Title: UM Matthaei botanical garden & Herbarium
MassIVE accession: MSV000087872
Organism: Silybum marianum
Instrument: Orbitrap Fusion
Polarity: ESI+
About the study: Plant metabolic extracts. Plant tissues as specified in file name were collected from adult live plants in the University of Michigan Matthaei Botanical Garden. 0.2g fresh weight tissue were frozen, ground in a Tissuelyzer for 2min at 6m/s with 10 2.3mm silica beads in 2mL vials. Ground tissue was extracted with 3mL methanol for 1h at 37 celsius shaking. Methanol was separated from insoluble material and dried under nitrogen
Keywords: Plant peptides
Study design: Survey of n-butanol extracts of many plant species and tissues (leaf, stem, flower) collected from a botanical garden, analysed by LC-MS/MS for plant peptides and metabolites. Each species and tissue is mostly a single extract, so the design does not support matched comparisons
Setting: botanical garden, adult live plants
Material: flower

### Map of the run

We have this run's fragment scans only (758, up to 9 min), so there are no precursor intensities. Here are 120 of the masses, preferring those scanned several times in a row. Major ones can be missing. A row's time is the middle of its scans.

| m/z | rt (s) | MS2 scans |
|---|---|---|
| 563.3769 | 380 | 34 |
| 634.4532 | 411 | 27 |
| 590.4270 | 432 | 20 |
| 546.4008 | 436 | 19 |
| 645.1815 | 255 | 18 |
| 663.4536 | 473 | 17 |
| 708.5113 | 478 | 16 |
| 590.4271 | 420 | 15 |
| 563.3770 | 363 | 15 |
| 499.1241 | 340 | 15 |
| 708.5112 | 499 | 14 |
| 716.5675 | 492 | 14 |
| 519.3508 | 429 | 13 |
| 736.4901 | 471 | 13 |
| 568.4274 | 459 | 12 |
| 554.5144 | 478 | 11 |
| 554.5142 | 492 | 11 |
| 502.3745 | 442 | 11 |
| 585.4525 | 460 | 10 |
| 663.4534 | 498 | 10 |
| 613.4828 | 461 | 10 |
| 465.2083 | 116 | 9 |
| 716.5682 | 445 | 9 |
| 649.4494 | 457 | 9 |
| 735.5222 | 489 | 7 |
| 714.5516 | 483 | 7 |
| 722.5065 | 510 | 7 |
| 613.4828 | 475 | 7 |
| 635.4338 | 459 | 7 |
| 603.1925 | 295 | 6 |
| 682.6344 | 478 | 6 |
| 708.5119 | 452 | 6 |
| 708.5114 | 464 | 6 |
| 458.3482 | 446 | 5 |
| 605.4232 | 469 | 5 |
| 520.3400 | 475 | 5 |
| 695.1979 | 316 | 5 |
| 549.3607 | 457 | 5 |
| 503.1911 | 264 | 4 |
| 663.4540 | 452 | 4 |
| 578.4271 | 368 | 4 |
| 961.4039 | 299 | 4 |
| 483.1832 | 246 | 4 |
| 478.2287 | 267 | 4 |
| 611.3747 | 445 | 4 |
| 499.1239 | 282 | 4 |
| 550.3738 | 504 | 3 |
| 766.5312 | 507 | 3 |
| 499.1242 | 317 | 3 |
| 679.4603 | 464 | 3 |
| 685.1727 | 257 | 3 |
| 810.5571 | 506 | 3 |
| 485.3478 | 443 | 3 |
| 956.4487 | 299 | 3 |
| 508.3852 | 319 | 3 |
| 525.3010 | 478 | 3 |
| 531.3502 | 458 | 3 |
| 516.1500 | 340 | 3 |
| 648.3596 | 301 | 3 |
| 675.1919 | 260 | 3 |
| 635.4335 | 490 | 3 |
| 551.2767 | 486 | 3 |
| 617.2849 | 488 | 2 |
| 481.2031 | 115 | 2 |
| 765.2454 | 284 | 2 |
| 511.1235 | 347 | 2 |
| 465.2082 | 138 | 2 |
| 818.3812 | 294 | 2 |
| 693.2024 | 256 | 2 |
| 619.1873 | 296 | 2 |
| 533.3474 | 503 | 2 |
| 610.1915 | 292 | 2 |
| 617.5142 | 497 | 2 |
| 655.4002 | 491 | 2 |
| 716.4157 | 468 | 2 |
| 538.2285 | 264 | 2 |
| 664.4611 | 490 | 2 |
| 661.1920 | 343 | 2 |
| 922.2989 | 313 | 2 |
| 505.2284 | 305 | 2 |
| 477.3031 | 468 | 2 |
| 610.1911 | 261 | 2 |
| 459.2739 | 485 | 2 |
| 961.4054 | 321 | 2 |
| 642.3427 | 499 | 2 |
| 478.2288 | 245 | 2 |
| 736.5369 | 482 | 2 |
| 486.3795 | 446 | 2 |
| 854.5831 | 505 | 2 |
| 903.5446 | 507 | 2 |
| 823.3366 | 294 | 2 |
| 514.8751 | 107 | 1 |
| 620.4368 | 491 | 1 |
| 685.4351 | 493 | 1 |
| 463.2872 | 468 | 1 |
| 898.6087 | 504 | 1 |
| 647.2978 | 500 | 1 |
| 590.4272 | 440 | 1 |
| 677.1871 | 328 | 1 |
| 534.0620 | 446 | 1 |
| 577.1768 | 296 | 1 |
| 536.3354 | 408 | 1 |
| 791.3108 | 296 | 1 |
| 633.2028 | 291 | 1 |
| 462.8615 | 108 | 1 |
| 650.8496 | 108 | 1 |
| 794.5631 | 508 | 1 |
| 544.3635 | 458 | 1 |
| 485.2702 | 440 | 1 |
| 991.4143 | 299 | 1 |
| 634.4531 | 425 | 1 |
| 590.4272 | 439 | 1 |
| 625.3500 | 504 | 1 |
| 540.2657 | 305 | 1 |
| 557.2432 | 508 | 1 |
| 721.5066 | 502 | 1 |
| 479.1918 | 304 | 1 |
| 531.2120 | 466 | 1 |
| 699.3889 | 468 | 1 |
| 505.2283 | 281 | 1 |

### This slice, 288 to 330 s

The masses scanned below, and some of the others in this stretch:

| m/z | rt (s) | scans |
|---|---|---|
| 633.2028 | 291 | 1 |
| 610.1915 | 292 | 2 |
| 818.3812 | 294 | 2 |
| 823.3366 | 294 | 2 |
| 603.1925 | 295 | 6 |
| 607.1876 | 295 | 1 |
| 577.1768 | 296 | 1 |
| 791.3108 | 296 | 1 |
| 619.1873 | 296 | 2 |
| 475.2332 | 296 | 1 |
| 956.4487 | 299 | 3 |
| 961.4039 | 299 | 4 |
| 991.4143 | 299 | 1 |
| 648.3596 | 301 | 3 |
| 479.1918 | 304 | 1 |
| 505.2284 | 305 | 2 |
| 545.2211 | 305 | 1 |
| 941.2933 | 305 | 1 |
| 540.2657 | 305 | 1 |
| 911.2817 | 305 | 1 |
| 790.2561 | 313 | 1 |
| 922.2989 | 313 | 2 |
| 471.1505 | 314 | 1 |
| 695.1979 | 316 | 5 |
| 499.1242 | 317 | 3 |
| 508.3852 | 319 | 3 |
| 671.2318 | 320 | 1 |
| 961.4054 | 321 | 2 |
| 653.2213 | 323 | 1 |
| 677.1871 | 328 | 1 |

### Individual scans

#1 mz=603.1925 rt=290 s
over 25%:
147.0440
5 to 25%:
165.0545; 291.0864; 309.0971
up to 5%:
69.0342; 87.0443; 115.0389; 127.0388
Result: Ion formula probably C26H35O16+. Estimated probability 0.90. Likely class: Cinnamic acids and derivatives.
Peak formulas, by exact mass:
- 69.0342: C4H5O+
- 115.0389: C5H7O3+
- 127.0388: C6H7O3+
- 147.0440: C9H7O2+
- 165.0545: C9H9O3+
- 291.0864: C15H15O6+
- 309.0971: C15H17O7+

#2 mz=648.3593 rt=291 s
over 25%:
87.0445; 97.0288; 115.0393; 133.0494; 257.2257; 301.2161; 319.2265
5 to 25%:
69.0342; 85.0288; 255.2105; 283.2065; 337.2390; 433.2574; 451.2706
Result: Ion C31H54NO13+, likely [M+NH4]+ of C31H50O13; structure open. Estimated probability 0.97. Likely class: Prenol lipids.
Peak formulas, by exact mass:
- 69.0342: C4H5O+
- 85.0288: C4H5O2+
- 87.0445: C4H7O2+
- 97.0288: C5H5O2+
- 115.0393: C5H7O3+
- 133.0494: C5H9O4+
- 255.2105: C19H27+
- 257.2257: C19H29+
- 283.2065: C20H27O+
- 301.2161: C20H29O2+
- 319.2265: C20H31O3+
- 337.2390: C20H33O4+
- 451.2706: C25H39O7+

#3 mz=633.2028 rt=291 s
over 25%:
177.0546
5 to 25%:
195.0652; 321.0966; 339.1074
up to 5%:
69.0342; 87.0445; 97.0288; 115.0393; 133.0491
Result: Ion formula probably C27H37O17+. Estimated probability 0.76.
Peak formulas, by exact mass:
- 115.0393: C5H7O3+
- 177.0546: C10H9O3+
- 195.0652: C10H11O4+
- 321.0966: C16H17O7+
- 339.1074: C16H19O8+

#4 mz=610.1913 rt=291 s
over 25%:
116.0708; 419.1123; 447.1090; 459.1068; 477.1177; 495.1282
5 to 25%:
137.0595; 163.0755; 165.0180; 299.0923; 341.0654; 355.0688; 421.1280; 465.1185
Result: Tentative formulas, best first: C31H32NO12+, score 0.52. Under C31H32NO12+: assigned product ions: 495.1282 C26H23O10+, 477.1177 C26H21O9+, 465.1185 C25H21O9+, 459.1068 C26H19O8+, 447.1090 C25H19O8+, 421.1280 C24H21O7+, 419.1123 C24H19O7+, 341.0654 C18H13O7+, 299.0923 C17H15O5+, 165.0180 C8H5O4+, 163.0755 C10H11O2+, 137.0595 C8H9O2+, 116.0708 C5H10NO2+. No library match.

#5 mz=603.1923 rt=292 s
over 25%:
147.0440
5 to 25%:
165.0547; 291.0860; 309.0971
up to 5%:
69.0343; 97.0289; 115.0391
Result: Ion formula probably C26H35O16+. Estimated probability 0.90. Likely class: Cinnamic acids and derivatives.
Peak formulas, by exact mass:
- 69.0343: C4H5O+
- 115.0391: C5H7O3+
- 147.0440: C9H7O2+
- 165.0547: C9H9O3+
- 291.0860: C15H15O6+
- 309.0971: C15H17O7+

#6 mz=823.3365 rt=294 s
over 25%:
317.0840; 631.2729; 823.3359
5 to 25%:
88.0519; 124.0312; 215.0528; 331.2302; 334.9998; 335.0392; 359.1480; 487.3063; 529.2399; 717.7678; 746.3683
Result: Ion formula probably C38H56NaO18+. Estimated probability 0.65.
Peak formulas, by exact mass:
- 215.0528: C7H12NaO6+
- 317.0840: C11H18NaO9+
- 334.9998: C12H8NaO10+
- 487.3063: C29H43O6+
- 529.2399: C27H38NaO9+
- 823.3359: C38H56NaO18+ precursor

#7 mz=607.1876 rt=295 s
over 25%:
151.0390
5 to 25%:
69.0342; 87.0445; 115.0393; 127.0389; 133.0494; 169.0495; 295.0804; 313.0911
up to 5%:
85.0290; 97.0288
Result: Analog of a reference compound (O=c1c(OC2OC(CO)C(O)C(OC3OC(CO)C(O)C(O)C3OC3OCC(O)C(O)C3O)C2O)c(-c2ccc(O)c(O)c2)oc2cc(O)cc(O)c12); mass difference -152.0110, -C7H4O4. Likely C25H34O17, observed as [M+H]+. The scaffold is a hypothesis.
Peak formulas, by exact mass:
- 69.0342: C4H5O+
- 85.0290: C4H5O2+
- 87.0445: C4H7O2+
- 97.0288: C5H5O2+
- 115.0393: C5H7O3+
- 127.0389: C6H7O3+
- 151.0390: C8H7O3+
- 313.0911: C14H17O8+

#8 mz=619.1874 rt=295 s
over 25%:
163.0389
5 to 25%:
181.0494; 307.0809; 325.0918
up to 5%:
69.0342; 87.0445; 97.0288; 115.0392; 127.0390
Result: Composition C26H35O17+; not identified further. Estimated probability 0.99.
Peak formulas, by exact mass:
- 69.0342: C4H5O+
- 127.0390: C6H7O3+
- 163.0389: C9H7O3+
- 181.0494: C9H9O4+
- 307.0809: C15H15O7+
- 325.0918: C15H17O8+

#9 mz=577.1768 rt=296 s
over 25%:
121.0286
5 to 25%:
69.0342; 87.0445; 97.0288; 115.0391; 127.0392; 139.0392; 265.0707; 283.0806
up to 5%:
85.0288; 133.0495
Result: Composition C24H33O16+; not identified further. Estimated probability 0.96.
Peak formulas, by exact mass:
- 69.0342: C4H5O+
- 85.0288: C4H5O2+
- 87.0445: C4H7O2+
- 97.0288: C5H5O2+
- 115.0391: C5H7O3+
- 121.0286: C7H5O2+
- 127.0392: C6H7O3+
- 133.0495: C5H9O4+
- 139.0392: C7H7O3+
- 265.0707: C13H13O6+
- 283.0806: C13H15O7+

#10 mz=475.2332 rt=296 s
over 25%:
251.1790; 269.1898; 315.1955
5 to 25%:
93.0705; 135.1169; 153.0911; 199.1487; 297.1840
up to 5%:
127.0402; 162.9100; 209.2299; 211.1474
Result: Composition C26H35O8+; not identified further. Estimated probability 0.90.
Peak formulas, by exact mass:
- 93.0705: C7H9+
- 135.1169: C10H15+
- 153.0911: C9H13O2+
- 199.1487: C15H19+
- 211.1474: C16H19+
- 251.1790: C19H23+
- 269.1898: C19H25O+
- 297.1840: C20H25O2+
- 315.1955: C20H27O3+

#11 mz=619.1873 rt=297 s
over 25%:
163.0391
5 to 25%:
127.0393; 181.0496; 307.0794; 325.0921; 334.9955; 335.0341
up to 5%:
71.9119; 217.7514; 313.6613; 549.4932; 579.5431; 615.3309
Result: Composition C26H35O17+; not identified further. Estimated probability 0.99.
Peak formulas, by exact mass:
- 127.0393: C6H7O3+
- 163.0391: C9H7O3+
- 181.0496: C9H9O4+
- 325.0921: C15H17O8+

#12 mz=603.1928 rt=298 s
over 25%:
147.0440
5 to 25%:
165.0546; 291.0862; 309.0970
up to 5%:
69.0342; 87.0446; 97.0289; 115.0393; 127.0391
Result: Ion formula probably C26H35O16+. Estimated probability 0.90. Likely class: Cinnamic acids and derivatives.
Peak formulas, by exact mass:
- 127.0391: C6H7O3+
- 147.0440: C9H7O2+
- 165.0546: C9H9O3+
- 291.0862: C15H15O6+
- 309.0970: C15H17O7+

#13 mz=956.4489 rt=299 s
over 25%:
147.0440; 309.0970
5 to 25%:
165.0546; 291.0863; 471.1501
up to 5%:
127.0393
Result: Ion C46H70NO20+, likely [M+NH4]+ of C46H66O20; structure open. Estimated probability 0.73.
Peak formulas, by exact mass:
- 147.0440: C9H7O2+
- 165.0546: C9H9O3+
- 291.0863: C15H15O6+
- 309.0970: C15H17O7+
- 471.1501: C21H27O12+

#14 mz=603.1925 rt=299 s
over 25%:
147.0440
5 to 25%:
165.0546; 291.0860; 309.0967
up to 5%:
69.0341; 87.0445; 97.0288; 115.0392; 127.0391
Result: Ion formula probably C26H35O16+. Estimated probability 0.90. Likely class: Cinnamic acids and derivatives.
Peak formulas, by exact mass:
- 115.0392: C5H7O3+
- 127.0391: C6H7O3+
- 147.0440: C9H7O2+
- 165.0546: C9H9O3+
- 291.0860: C15H15O6+
- 309.0967: C15H17O7+

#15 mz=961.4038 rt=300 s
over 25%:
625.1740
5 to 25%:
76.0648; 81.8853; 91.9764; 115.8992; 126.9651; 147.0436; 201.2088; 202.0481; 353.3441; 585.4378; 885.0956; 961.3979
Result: Elutes with scan 13, and together they fit one molecule, C46H66O20, as [M+NH4]+ there and [M+Na]+ here. So this ion is probably C46H66NaO20+.
Peak formulas, by exact mass:
- 147.0436: C9H7O2+
- 961.3979: C46H66NaO20+ precursor

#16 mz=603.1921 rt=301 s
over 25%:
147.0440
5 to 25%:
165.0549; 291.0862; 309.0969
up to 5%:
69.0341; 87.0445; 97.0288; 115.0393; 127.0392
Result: Ion formula probably C26H35O16+. Estimated probability 0.90. Likely class: Cinnamic acids and derivatives.
Peak formulas, by exact mass:
- 87.0445: C4H7O2+
- 127.0392: C6H7O3+
- 147.0440: C9H7O2+
- 165.0549: C9H9O3+
- 291.0862: C15H15O6+
- 309.0969: C15H17O7+

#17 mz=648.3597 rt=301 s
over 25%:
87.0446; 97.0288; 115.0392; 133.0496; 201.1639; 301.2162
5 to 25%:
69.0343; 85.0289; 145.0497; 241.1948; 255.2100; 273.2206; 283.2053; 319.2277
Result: Ion C31H54NO13+, likely [M+NH4]+ of C31H50O13; structure open. Estimated probability 1.00. Likely class: Prenol lipids.
Peak formulas, by exact mass:
- 69.0343: C4H5O+
- 85.0289: C4H5O2+
- 87.0446: C4H7O2+
- 97.0288: C5H5O2+
- 115.0392: C5H7O3+
- 133.0496: C5H9O4+
- 145.0497: C6H9O4+
- 201.1639: C15H21+
- 241.1948: C18H25+
- 255.2100: C19H27+
- 273.2206: C19H29O+
- 283.2053: C20H27O+
- 301.2162: C20H29O2+
- 319.2277: C20H31O3+

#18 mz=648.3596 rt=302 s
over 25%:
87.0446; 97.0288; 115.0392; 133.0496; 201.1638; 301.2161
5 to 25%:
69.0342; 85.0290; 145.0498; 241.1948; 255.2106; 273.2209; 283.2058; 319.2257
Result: Ion C31H54NO13+, likely [M+NH4]+ of C31H50O13; structure open. Estimated probability 1.00. Likely class: Prenol lipids.
Peak formulas, by exact mass:
- 69.0342: C4H5O+
- 85.0290: C4H5O2+
- 87.0446: C4H7O2+
- 97.0288: C5H5O2+
- 115.0392: C5H7O3+
- 133.0496: C5H9O4+
- 145.0498: C6H9O4+
- 201.1638: C15H21+
- 241.1948: C18H25+
- 255.2106: C19H27+
- 273.2209: C19H29O+
- 283.2058: C20H27O+
- 301.2161: C20H29O2+
- 319.2257: C20H31O3+

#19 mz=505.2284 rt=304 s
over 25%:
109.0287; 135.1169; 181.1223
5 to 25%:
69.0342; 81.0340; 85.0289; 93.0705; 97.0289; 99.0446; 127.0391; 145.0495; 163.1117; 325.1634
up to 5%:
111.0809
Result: Composition C23H37O12+; not identified further. Estimated probability 0.99.
Peak formulas, by exact mass:
- 69.0342: C4H5O+
- 81.0340: C5H5O+
- 85.0289: C4H5O2+
- 93.0705: C7H9+
- 97.0289: C5H5O2+
- 99.0446: C5H7O2+
- 109.0287: C6H5O2+
- 111.0809: C7H11O+
- 127.0391: C6H7O3+
- 135.1169: C10H15+
- 145.0495: C6H9O4+
- 163.1117: C11H15O+
- 181.1223: C11H17O2+
- 325.1634: C17H25O6+

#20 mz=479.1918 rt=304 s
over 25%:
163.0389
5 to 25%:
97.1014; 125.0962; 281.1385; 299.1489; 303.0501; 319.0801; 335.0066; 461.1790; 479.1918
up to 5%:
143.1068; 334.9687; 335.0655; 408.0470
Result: Ion formula probably C24H31O10+. This ion alone may not settle the call. Estimated probability 0.73.
Peak formulas, by exact mass:
- 97.1014: C7H13+
- 125.0962: C8H13O+
- 163.0389: C9H7O3+
- 281.1385: C15H21O5+
- 299.1489: C15H23O6+
- 303.0501: C15H11O7+
- 319.0801: C16H15O7+
- 461.1790: C24H29O9+
- 479.1918: C24H31O10+ precursor

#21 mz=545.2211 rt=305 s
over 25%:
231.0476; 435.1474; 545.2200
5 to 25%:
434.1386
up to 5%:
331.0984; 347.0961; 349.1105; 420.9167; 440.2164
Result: Ion C23H38NaO13+, likely [M+Na]+ of C23H38O13; structure open. Estimated probability 0.77.
Peak formulas, by exact mass:
- 231.0476: C7H12NaO7+
- 349.1105: C12H22NaO10+
- 435.1474: C16H28NaO12+
- 545.2200: C23H38NaO13+ precursor
Ranked candidates for C23H38O13 [M+Na]+:
- CC=CC=C(C)C(O)C(C)(C)C(=O)OC1C(CO)OC(OC2C(O)C(O)C(O)C(O)C2O)C(O)C1O, p=41%
- none of these, p=59%

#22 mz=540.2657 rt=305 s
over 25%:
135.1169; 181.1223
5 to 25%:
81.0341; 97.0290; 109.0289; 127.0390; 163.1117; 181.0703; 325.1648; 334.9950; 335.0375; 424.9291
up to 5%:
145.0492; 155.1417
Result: Elutes with scan 21, and the two masses fit one molecule, C23H38O13, as [M+Na]+ there and [M+NH4]+ here. That would make the ion C23H42NO13+.
Peak formulas, by exact mass:
- 81.0341: C5H5O+
- 97.0290: C5H5O2+
- 109.0289: C6H5O2+
- 127.0390: C6H7O3+
- 135.1169: C10H15+
- 145.0492: C6H9O4+
- 163.1117: C11H15O+
- 181.0703: C6H13O6+
- 181.1223: C11H17O2+

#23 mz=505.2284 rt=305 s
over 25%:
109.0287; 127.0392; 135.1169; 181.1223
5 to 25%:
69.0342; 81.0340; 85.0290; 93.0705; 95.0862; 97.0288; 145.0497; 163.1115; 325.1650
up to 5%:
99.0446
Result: Composition C23H37O12+; not identified further. Estimated probability 0.99.
Peak formulas, by exact mass:
- 69.0342: C4H5O+
- 81.0340: C5H5O+
- 85.0290: C4H5O2+
- 93.0705: C7H9+
- 95.0862: C7H11+
- 97.0288: C5H5O2+
- 99.0446: C5H7O2+
- 109.0287: C6H5O2+
- 127.0392: C6H7O3+
- 135.1169: C10H15+
- 145.0497: C6H9O4+
- 163.1115: C11H15O+
- 181.1223: C11H17O2+
- 325.1650: C17H25O6+

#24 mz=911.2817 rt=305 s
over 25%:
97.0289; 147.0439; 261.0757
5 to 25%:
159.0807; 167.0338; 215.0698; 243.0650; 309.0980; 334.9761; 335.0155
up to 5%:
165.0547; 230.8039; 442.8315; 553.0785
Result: Ion formula probably C39H52NaO23+. This ion alone may not settle the call. Estimated probability 0.65.
Peak formulas, by exact mass:
- 97.0289: C5H5O2+
- 147.0439: C9H7O2+
- 159.0807: C11H11O+
- 165.0547: C9H9O3+
- 167.0338: C8H7O4+
- 215.0698: C13H11O3+
- 243.0650: C14H11O4+
- 261.0757: C14H13O5+
- 309.0980: C15H17O7+

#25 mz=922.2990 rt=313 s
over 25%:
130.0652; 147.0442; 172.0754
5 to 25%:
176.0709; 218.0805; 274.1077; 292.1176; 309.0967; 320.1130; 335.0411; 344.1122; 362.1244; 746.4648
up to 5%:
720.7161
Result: Ion formula probably C42H52NO22+. Estimated probability 0.59.
Peak formulas, by exact mass:
- 130.0652: C9H8N+
- 147.0442: C9H7O2+
- 172.0754: C11H10NO+
- 176.0709: C10H10NO2+
- 218.0805: C12H12NO3+
- 274.1077: C15H16NO4+
- 292.1176: C15H18NO5+
- 309.0967: C15H17O7+
- 320.1130: C16H18NO6+
- 335.0411: C15H11O9+
- 344.1122: C18H18NO6+
- 362.1244: C18H20NO7+

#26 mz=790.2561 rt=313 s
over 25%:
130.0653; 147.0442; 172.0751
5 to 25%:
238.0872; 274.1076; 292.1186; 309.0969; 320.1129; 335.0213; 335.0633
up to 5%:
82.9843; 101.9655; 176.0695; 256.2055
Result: Ion formula probably C37H44NO18+. This ion alone may not settle the call. Estimated probability 0.62.
Peak formulas, by exact mass:
- 130.0653: C9H8N+
- 147.0442: C9H7O2+
- 172.0751: C11H10NO+
- 238.0872: C15H12NO2+
- 256.2055: C18H26N+
- 274.1076: C15H16NO4+
- 292.1186: C15H18NO5+
- 309.0969: C15H17O7+
- 320.1129: C16H18NO6+
- 335.0633: C15H13NO8+•

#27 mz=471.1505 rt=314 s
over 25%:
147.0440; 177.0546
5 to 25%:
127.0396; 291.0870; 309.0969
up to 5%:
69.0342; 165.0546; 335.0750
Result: Likely O=C(C=Cc1ccc(O)cc1)OCC1OC(O)C(OC2OC(CO)C(O)C(O)C2O)C(O)C1O or a close isomer (C21H28O13, [M+H-H2O]+). Estimated probability 0.80. Likely class: Cinnamic acids and derivatives.
Peak formulas, by exact mass:
- 127.0396: C6H7O3+
- 147.0440: C9H7O2+
- 177.0546: C10H9O3+
- 291.0870: C15H15O6+
- 309.0969: C15H17O7+
- 335.0750: C16H15O8+

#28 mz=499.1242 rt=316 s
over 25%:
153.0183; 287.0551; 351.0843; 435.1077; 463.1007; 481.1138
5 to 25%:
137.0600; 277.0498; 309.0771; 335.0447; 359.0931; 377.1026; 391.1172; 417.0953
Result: Ion C25H23O11+, likely [M+H]+ of C25H22O11; structure open. Estimated probability 0.98.
Peak formulas, by exact mass:
- 137.0600: C8H9O2+
- 153.0183: C7H5O4+
- 277.0498: C17H9O4+
- 287.0551: C15H11O6+
- 309.0771: C18H13O5+
- 359.0931: C22H15O5+
- 377.1026: C22H17O6+
- 391.1172: C23H19O6+
- 417.0953: C24H17O7+
- 435.1077: C24H19O8+
- 463.1007: C25H19O9+
- 481.1138: C25H21O10+
Ranked candidates for C25H22O11 [M+H]+:
- Silyamandin, COc1cc(C2C(C(=O)O)C=C(C3Oc4cc(O)cc(O)c4C(=O)C3O)C3C(=O)OCC32)ccc1O, p=20%
- none of these, p=80%

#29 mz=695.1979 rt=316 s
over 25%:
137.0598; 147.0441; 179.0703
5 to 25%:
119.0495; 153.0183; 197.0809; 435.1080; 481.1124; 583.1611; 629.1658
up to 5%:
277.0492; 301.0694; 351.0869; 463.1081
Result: Ion C35H35O15+, likely [M+H]+ of C35H34O15; structure open. A better scan would help confirm this. Estimated probability 0.78.
Peak formulas, by exact mass:
- 119.0495: C8H7O+
- 137.0598: C8H9O2+
- 147.0441: C9H7O2+
- 153.0183: C7H5O4+
- 179.0703: C10H11O3+
- 197.0809: C10H13O4+
- 277.0492: C17H9O4+
- 301.0694: C16H13O6+
- 351.0869: C20H15O6+
- 435.1080: C24H19O8+
- 463.1081: C18H23O14+
- 481.1124: C25H21O10+
- 583.1611: C33H27O10+
- 629.1658: C34H29O12+
Ranked candidates for C35H34O15 [M+H]+:
- O=C(C=Cc1ccccc1)OC1C(c2c(O)c(C3OCC(O)C(O)C3O)c(O)c3c(=O)cc(-c4ccc(O)cc4)oc23)OC(CO)C(O)C1O (in silico), p=6%
- O=C(C=Cc1ccccc1)OC1C(c2c(O)c(C3OCC(O)C(O)C3O)c3oc(-c4ccc(O)cc4)cc(=O)c3c2O)OC(CO)C(O)C1O (in silico), p=5%
- none of these, p=89%

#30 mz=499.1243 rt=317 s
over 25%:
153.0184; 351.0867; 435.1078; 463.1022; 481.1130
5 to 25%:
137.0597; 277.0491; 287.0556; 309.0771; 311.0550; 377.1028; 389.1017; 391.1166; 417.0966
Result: Ion C25H23O11+, likely [M+H]+ of C25H22O11; structure open. Estimated probability 0.98.
Peak formulas, by exact mass:
- 137.0597: C8H9O2+
- 153.0184: C7H5O4+
- 277.0491: C17H9O4+
- 287.0556: C15H11O6+
- 309.0771: C18H13O5+
- 311.0550: C17H11O6+
- 351.0867: C20H15O6+
- 377.1028: C22H17O6+
- 389.1017: C23H17O6+
- 391.1166: C23H19O6+
- 417.0966: C24H17O7+
- 435.1078: C24H19O8+
- 463.1022: C25H19O9+
- 481.1130: C25H21O10+
Ranked candidates for C25H22O11 [M+H]+:
- Silyamandin, COc1cc(C2C(C(=O)O)C=C(C3Oc4cc(O)cc(O)c4C(=O)C3O)C3C(=O)OCC32)ccc1O, p=20%
- none of these, p=80%

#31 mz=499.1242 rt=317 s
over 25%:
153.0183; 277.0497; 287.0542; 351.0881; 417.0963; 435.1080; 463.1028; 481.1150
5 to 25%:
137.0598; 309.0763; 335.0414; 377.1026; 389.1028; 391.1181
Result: Ion C25H23O11+, likely [M+H]+ of C25H22O11; structure open. Estimated probability 0.98.
Peak formulas, by exact mass:
- 137.0598: C8H9O2+
- 153.0183: C7H5O4+
- 277.0497: C17H9O4+
- 287.0542: C15H11O6+
- 309.0763: C18H13O5+
- 335.0414: C15H11O9+
- 351.0881: C20H15O6+
- 377.1026: C22H17O6+
- 389.1028: C23H17O6+
- 391.1181: C23H19O6+
- 417.0963: C24H17O7+
- 435.1080: C24H19O8+
- 463.1028: C25H19O9+
- 481.1150: C25H21O10+
Ranked candidates for C25H22O11 [M+H]+:
- Silyamandin, COc1cc(C2C(C(=O)O)C=C(C3Oc4cc(O)cc(O)c4C(=O)C3O)C3C(=O)OCC32)ccc1O, p=20%
- none of these, p=80%

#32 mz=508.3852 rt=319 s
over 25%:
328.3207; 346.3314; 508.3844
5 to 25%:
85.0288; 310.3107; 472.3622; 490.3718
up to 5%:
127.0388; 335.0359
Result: A weak lead: HexSPB 20:0;O3, C26H53NO8, [M+H]+. Estimated probability 0.83.
Peak formulas, by exact mass:
- 85.0288: C4H5O2+
- 310.3107: C20H40NO+
- 328.3207: C20H42NO2+
- 346.3314: C20H44NO3+
- 472.3622: C26H50NO6+
- 490.3718: C26H52NO7+
- 508.3844: C26H54NO8+ precursor

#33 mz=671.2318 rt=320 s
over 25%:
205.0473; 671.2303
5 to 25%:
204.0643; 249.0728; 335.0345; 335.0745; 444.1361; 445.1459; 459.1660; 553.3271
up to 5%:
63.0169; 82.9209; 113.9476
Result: Ion formula probably C32H40NaO14+. Estimated probability 0.75.
Peak formulas, by exact mass:
- 205.0473: C9H10NaO4+
- 249.0728: C11H14NaO5+
- 335.0745: C14H16NaO8+
- 445.1459: C21H26NaO9+
- 459.1660: C24H27O9+
- 671.2303: C32H40NaO14+ precursor

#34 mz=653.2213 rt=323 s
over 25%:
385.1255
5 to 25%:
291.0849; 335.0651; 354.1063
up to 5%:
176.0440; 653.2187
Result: Ion formula probably C32H38NaO13+. This ion alone may not settle the call. Estimated probability 0.70.
Peak formulas, by exact mass:
- 291.0849: C13H16NaO6+
- 354.1063: C18H19NaO6+•
- 385.1255: C19H22NaO7+
- 653.2187: C32H38NaO13+ precursor

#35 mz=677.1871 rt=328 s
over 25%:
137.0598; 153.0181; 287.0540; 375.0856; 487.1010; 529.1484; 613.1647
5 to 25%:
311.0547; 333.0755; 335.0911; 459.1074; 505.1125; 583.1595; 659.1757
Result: Ion formula probably C35H33O14+. Estimated probability 0.63.
Peak formulas, by exact mass:
- 137.0598: C8H9O2+
- 153.0181: C7H5O4+
- 287.0540: C15H11O6+
- 311.0547: C17H11O6+
- 333.0755: C20H13O5+
- 335.0911: C20H15O5+
- 375.0856: C22H15O6+
- 459.1074: C26H19O8+
- 487.1010: C27H19O9+
- 505.1125: C27H21O10+
- 529.1484: C30H25O9+
- 583.1595: C33H27O10+
- 659.1757: C35H31O13+

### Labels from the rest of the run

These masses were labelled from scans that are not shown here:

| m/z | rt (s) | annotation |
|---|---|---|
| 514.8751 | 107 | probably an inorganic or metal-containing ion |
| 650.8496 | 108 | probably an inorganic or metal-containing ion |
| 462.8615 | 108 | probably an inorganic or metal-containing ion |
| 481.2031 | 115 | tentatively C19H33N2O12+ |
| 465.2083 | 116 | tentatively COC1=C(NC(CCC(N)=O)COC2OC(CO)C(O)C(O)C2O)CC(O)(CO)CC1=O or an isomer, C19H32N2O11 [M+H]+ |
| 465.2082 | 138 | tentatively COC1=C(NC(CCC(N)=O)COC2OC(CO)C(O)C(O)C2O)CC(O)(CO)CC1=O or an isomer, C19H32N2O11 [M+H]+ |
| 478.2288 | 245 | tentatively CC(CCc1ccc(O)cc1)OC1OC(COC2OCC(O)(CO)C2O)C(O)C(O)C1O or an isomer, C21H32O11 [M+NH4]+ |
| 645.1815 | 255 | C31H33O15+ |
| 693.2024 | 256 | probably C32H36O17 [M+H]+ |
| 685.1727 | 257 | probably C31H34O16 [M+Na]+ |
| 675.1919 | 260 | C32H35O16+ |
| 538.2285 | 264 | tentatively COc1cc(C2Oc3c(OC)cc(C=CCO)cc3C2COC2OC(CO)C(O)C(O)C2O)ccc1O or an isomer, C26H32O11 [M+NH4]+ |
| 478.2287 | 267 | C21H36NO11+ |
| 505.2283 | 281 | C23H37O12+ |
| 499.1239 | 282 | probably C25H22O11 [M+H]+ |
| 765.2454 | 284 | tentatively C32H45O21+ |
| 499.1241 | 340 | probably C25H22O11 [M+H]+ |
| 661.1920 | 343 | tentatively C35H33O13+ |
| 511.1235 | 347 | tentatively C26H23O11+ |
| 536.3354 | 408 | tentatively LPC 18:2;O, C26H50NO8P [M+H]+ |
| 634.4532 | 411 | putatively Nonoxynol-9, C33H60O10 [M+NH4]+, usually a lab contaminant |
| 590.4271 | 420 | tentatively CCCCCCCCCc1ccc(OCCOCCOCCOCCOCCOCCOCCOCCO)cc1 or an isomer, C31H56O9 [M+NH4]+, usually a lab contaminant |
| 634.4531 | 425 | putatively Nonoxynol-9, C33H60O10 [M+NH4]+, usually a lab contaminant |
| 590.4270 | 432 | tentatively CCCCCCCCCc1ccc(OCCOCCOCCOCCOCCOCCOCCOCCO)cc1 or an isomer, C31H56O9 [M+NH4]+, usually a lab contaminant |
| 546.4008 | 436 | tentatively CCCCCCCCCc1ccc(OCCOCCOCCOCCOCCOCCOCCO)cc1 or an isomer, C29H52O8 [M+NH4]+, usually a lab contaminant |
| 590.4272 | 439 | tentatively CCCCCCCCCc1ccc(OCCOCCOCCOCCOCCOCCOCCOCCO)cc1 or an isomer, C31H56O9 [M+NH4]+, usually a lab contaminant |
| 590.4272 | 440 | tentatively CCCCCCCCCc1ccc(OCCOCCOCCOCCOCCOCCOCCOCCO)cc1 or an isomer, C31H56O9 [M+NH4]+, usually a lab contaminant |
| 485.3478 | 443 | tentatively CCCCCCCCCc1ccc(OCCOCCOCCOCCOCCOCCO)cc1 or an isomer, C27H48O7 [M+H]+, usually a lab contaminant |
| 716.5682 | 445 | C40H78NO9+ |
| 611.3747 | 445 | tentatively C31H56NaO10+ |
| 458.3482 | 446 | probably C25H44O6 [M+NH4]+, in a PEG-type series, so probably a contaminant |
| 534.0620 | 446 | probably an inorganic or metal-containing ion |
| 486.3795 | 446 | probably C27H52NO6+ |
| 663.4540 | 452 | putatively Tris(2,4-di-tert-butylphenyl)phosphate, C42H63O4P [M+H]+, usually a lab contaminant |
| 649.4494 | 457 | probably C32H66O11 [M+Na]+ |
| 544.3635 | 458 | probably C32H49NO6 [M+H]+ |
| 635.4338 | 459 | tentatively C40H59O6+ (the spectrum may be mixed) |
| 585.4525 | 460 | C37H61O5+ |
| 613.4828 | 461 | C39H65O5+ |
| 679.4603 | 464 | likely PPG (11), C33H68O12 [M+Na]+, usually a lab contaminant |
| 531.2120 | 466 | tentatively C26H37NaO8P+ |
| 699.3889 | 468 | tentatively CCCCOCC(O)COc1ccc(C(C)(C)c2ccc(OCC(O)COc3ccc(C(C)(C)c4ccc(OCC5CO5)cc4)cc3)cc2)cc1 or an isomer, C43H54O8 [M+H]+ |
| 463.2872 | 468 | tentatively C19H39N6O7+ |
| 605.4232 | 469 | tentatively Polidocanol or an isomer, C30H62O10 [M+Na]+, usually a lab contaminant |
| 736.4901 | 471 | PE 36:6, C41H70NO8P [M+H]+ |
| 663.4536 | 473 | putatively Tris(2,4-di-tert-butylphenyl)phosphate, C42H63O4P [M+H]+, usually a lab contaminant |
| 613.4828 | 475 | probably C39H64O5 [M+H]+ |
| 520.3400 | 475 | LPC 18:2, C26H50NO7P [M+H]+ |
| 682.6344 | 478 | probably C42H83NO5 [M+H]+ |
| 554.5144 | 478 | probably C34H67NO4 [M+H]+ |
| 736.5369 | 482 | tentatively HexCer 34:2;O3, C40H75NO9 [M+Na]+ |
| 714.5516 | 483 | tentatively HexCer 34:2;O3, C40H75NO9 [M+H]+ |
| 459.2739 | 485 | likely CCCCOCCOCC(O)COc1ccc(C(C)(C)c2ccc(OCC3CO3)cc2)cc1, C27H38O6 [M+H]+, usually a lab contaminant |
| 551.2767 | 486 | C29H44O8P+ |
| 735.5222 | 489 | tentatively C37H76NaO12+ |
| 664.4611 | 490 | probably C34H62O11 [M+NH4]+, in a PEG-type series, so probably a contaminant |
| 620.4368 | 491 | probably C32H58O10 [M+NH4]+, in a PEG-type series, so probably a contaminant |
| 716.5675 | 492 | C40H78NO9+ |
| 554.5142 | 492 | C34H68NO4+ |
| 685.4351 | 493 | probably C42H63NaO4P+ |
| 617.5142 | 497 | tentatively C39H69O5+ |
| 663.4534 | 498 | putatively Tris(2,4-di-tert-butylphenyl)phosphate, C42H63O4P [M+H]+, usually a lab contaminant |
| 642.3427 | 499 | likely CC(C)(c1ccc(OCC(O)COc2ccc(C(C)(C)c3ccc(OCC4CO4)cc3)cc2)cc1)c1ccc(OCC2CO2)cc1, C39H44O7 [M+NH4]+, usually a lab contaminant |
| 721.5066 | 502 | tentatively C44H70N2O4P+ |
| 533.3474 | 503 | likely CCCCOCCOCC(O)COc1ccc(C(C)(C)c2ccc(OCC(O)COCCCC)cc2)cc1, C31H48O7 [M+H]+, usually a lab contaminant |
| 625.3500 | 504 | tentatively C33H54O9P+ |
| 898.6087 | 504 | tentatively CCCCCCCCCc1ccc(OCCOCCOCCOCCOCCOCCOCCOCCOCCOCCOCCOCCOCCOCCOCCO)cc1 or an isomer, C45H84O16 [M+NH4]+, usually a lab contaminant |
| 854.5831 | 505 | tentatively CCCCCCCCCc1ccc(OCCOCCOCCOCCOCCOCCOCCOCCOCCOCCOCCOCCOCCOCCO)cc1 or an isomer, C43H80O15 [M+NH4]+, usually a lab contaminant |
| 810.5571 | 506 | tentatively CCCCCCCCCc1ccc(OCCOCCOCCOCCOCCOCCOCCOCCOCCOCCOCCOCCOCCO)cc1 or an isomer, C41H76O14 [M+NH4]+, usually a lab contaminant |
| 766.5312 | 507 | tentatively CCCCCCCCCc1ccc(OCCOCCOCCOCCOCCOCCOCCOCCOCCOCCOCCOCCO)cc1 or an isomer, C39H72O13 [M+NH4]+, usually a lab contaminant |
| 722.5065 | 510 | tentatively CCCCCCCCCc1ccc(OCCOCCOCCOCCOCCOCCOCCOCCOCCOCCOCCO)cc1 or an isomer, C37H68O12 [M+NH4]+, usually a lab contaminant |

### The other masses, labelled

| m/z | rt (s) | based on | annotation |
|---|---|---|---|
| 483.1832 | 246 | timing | probably [M+Na]+ of the molecule that gives 478.2288 (C21H32O11) |
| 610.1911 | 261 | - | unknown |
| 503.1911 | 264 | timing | probably [M+H-H2O]+ of the molecule that gives 538.2285 (C26H32O11) |
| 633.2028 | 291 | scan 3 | tentatively C27H37O17+ |
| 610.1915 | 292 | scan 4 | unknown |
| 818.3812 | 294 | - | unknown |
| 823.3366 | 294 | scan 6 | tentatively C38H56NaO18+ |
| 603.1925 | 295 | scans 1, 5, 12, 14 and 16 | tentatively C26H35O16+ |
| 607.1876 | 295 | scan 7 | probably C25H34O17 [M+H]+ |
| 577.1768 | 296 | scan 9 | C24H33O16+ |
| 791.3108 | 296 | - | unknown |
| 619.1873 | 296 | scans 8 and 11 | C26H35O17+ |
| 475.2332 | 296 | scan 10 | C26H35O8+ |
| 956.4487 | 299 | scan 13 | probably C46H66O20 [M+NH4]+ |
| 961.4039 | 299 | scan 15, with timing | probably [M+Na]+ of the molecule that gives 956.4487 (C46H66O20) |
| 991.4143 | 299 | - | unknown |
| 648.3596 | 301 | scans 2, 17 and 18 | probably C31H50O13 [M+NH4]+ |
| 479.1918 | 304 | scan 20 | tentatively C24H31O10+ |
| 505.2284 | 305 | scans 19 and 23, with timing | probably [M+H-H2O]+ of the molecule that gives 540.2657 (C23H38O13) |
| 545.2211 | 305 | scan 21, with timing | probably [M+Na]+ of the molecule that gives 540.2657 (C23H38O13) |
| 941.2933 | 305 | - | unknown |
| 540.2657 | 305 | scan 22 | probably C23H38O13 [M+NH4]+ |
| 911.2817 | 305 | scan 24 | tentatively C39H52NaO23+ |
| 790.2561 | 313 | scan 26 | tentatively C37H44NO18+ |
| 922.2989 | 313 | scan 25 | tentatively C42H52NO22+ |
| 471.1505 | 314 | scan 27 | likely O=C(C=Cc1ccc(O)cc1)OCC1OC(O)C(OC2OC(CO)C(O)C(O)C2O)C(O)C1O or an isomer, C21H28O13 [M+H-H2O]+ |
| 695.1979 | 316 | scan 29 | probably C35H34O15 [M+H]+ |
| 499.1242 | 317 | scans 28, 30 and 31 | probably C25H22O11 [M+H]+ |
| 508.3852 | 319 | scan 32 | tentatively HexSPB 20:0;O3, C26H53NO8 [M+H]+ |
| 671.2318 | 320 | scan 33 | tentatively C32H40NaO14+ |
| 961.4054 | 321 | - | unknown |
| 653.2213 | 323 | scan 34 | tentatively C32H38NaO13+ |
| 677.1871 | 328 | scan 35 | tentatively C35H33O14+ |
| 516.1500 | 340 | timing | probably [M+NH4]+ of the molecule that gives 499.1241 (C25H22O11) |
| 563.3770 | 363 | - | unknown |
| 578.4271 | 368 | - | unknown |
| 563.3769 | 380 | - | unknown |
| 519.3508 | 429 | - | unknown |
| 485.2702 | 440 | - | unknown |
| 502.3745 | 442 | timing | probably [M+NH4]+ of the molecule that gives 485.3478 (tentatively CCCCCCCCCc1ccc(OCCOCCOCCOCCOCCOCCO)cc1 or an isomer), usually a lab contaminant |
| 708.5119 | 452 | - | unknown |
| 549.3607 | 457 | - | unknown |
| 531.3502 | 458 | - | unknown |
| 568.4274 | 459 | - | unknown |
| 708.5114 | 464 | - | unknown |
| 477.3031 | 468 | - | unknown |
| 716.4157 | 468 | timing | probably [M+NH4]+ of the molecule that gives 699.3889 (C43H54O8) |
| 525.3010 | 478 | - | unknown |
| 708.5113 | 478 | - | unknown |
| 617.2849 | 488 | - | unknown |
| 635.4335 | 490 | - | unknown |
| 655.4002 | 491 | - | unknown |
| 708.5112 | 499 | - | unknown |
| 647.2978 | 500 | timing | probably [M+Na]+ of the molecule that gives 642.3427 (C39H44O7), usually a lab contaminant |
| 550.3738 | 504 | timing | probably [M+NH4]+ of the molecule that gives 533.3474 (C31H48O7), usually a lab contaminant |
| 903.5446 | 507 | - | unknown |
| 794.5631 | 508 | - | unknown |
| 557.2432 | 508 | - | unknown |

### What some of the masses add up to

- At 245 s, 2 masses probably come from one molecule, tentatively CC(CCc1ccc(O)cc1)OC1OC(COC2OCC(O)(CO)C2O)C(O)C(O)C1O or an isomer (C21H32O11): 478.2288 [M+NH4]+ and 483.1832 [M+Na]+.
- At 264 s, 2 masses probably come from one molecule, tentatively COc1cc(C2Oc3c(OC)cc(C=CCO)cc3C2COC2OC(CO)C(O)C(O)C2O)ccc1O or an isomer (C26H32O11): 538.2285 [M+NH4]+ and 503.1911 [M+H-H2O]+.
- At 299 s, 2 masses probably come from one molecule, C46H66O20: 956.4487 [M+NH4]+ and 961.4039 [M+Na]+.
- At 305 s, 3 masses probably come from one molecule, C23H38O13: 540.2657 [M+NH4]+, 545.2211 [M+Na]+ and 505.2284 [M+H-H2O]+.
- At 340 s, 2 masses probably come from one molecule, C25H22O11: 499.1241 [M+H]+ and 516.1500 [M+NH4]+.
- At 443 s, 2 masses probably come from one molecule, tentatively CCCCCCCCCc1ccc(OCCOCCOCCOCCOCCOCCO)cc1 or an isomer (C27H48O7), usually a lab contaminant: 485.3478 [M+H]+ and 502.3745 [M+NH4]+.
- At 468 s, 2 masses probably come from one molecule, tentatively CCCCOCC(O)COc1ccc(C(C)(C)c2ccc(OCC(O)COc3ccc(C(C)(C)c4ccc(OCC5CO5)cc4)cc3)cc2)cc1 or an isomer (C43H54O8): 699.3889 [M+H]+ and 716.4157 [M+NH4]+.
- At 499 s, 2 masses probably come from one molecule, likely CC(C)(c1ccc(OCC(O)COc2ccc(C(C)(C)c3ccc(OCC4CO4)cc3)cc2)cc1)c1ccc(OCC2CO2)cc1 (C39H44O7), usually a lab contaminant: 642.3427 [M+NH4]+ and 647.2978 [M+Na]+.
- At 503 s, 2 masses probably come from one molecule, likely CCCCOCCOCC(O)COc1ccc(C(C)(C)c2ccc(OCC(O)COCCCC)cc2)cc1 (C31H48O7), usually a lab contaminant: 533.3474 [M+H]+ and 550.3738 [M+NH4]+.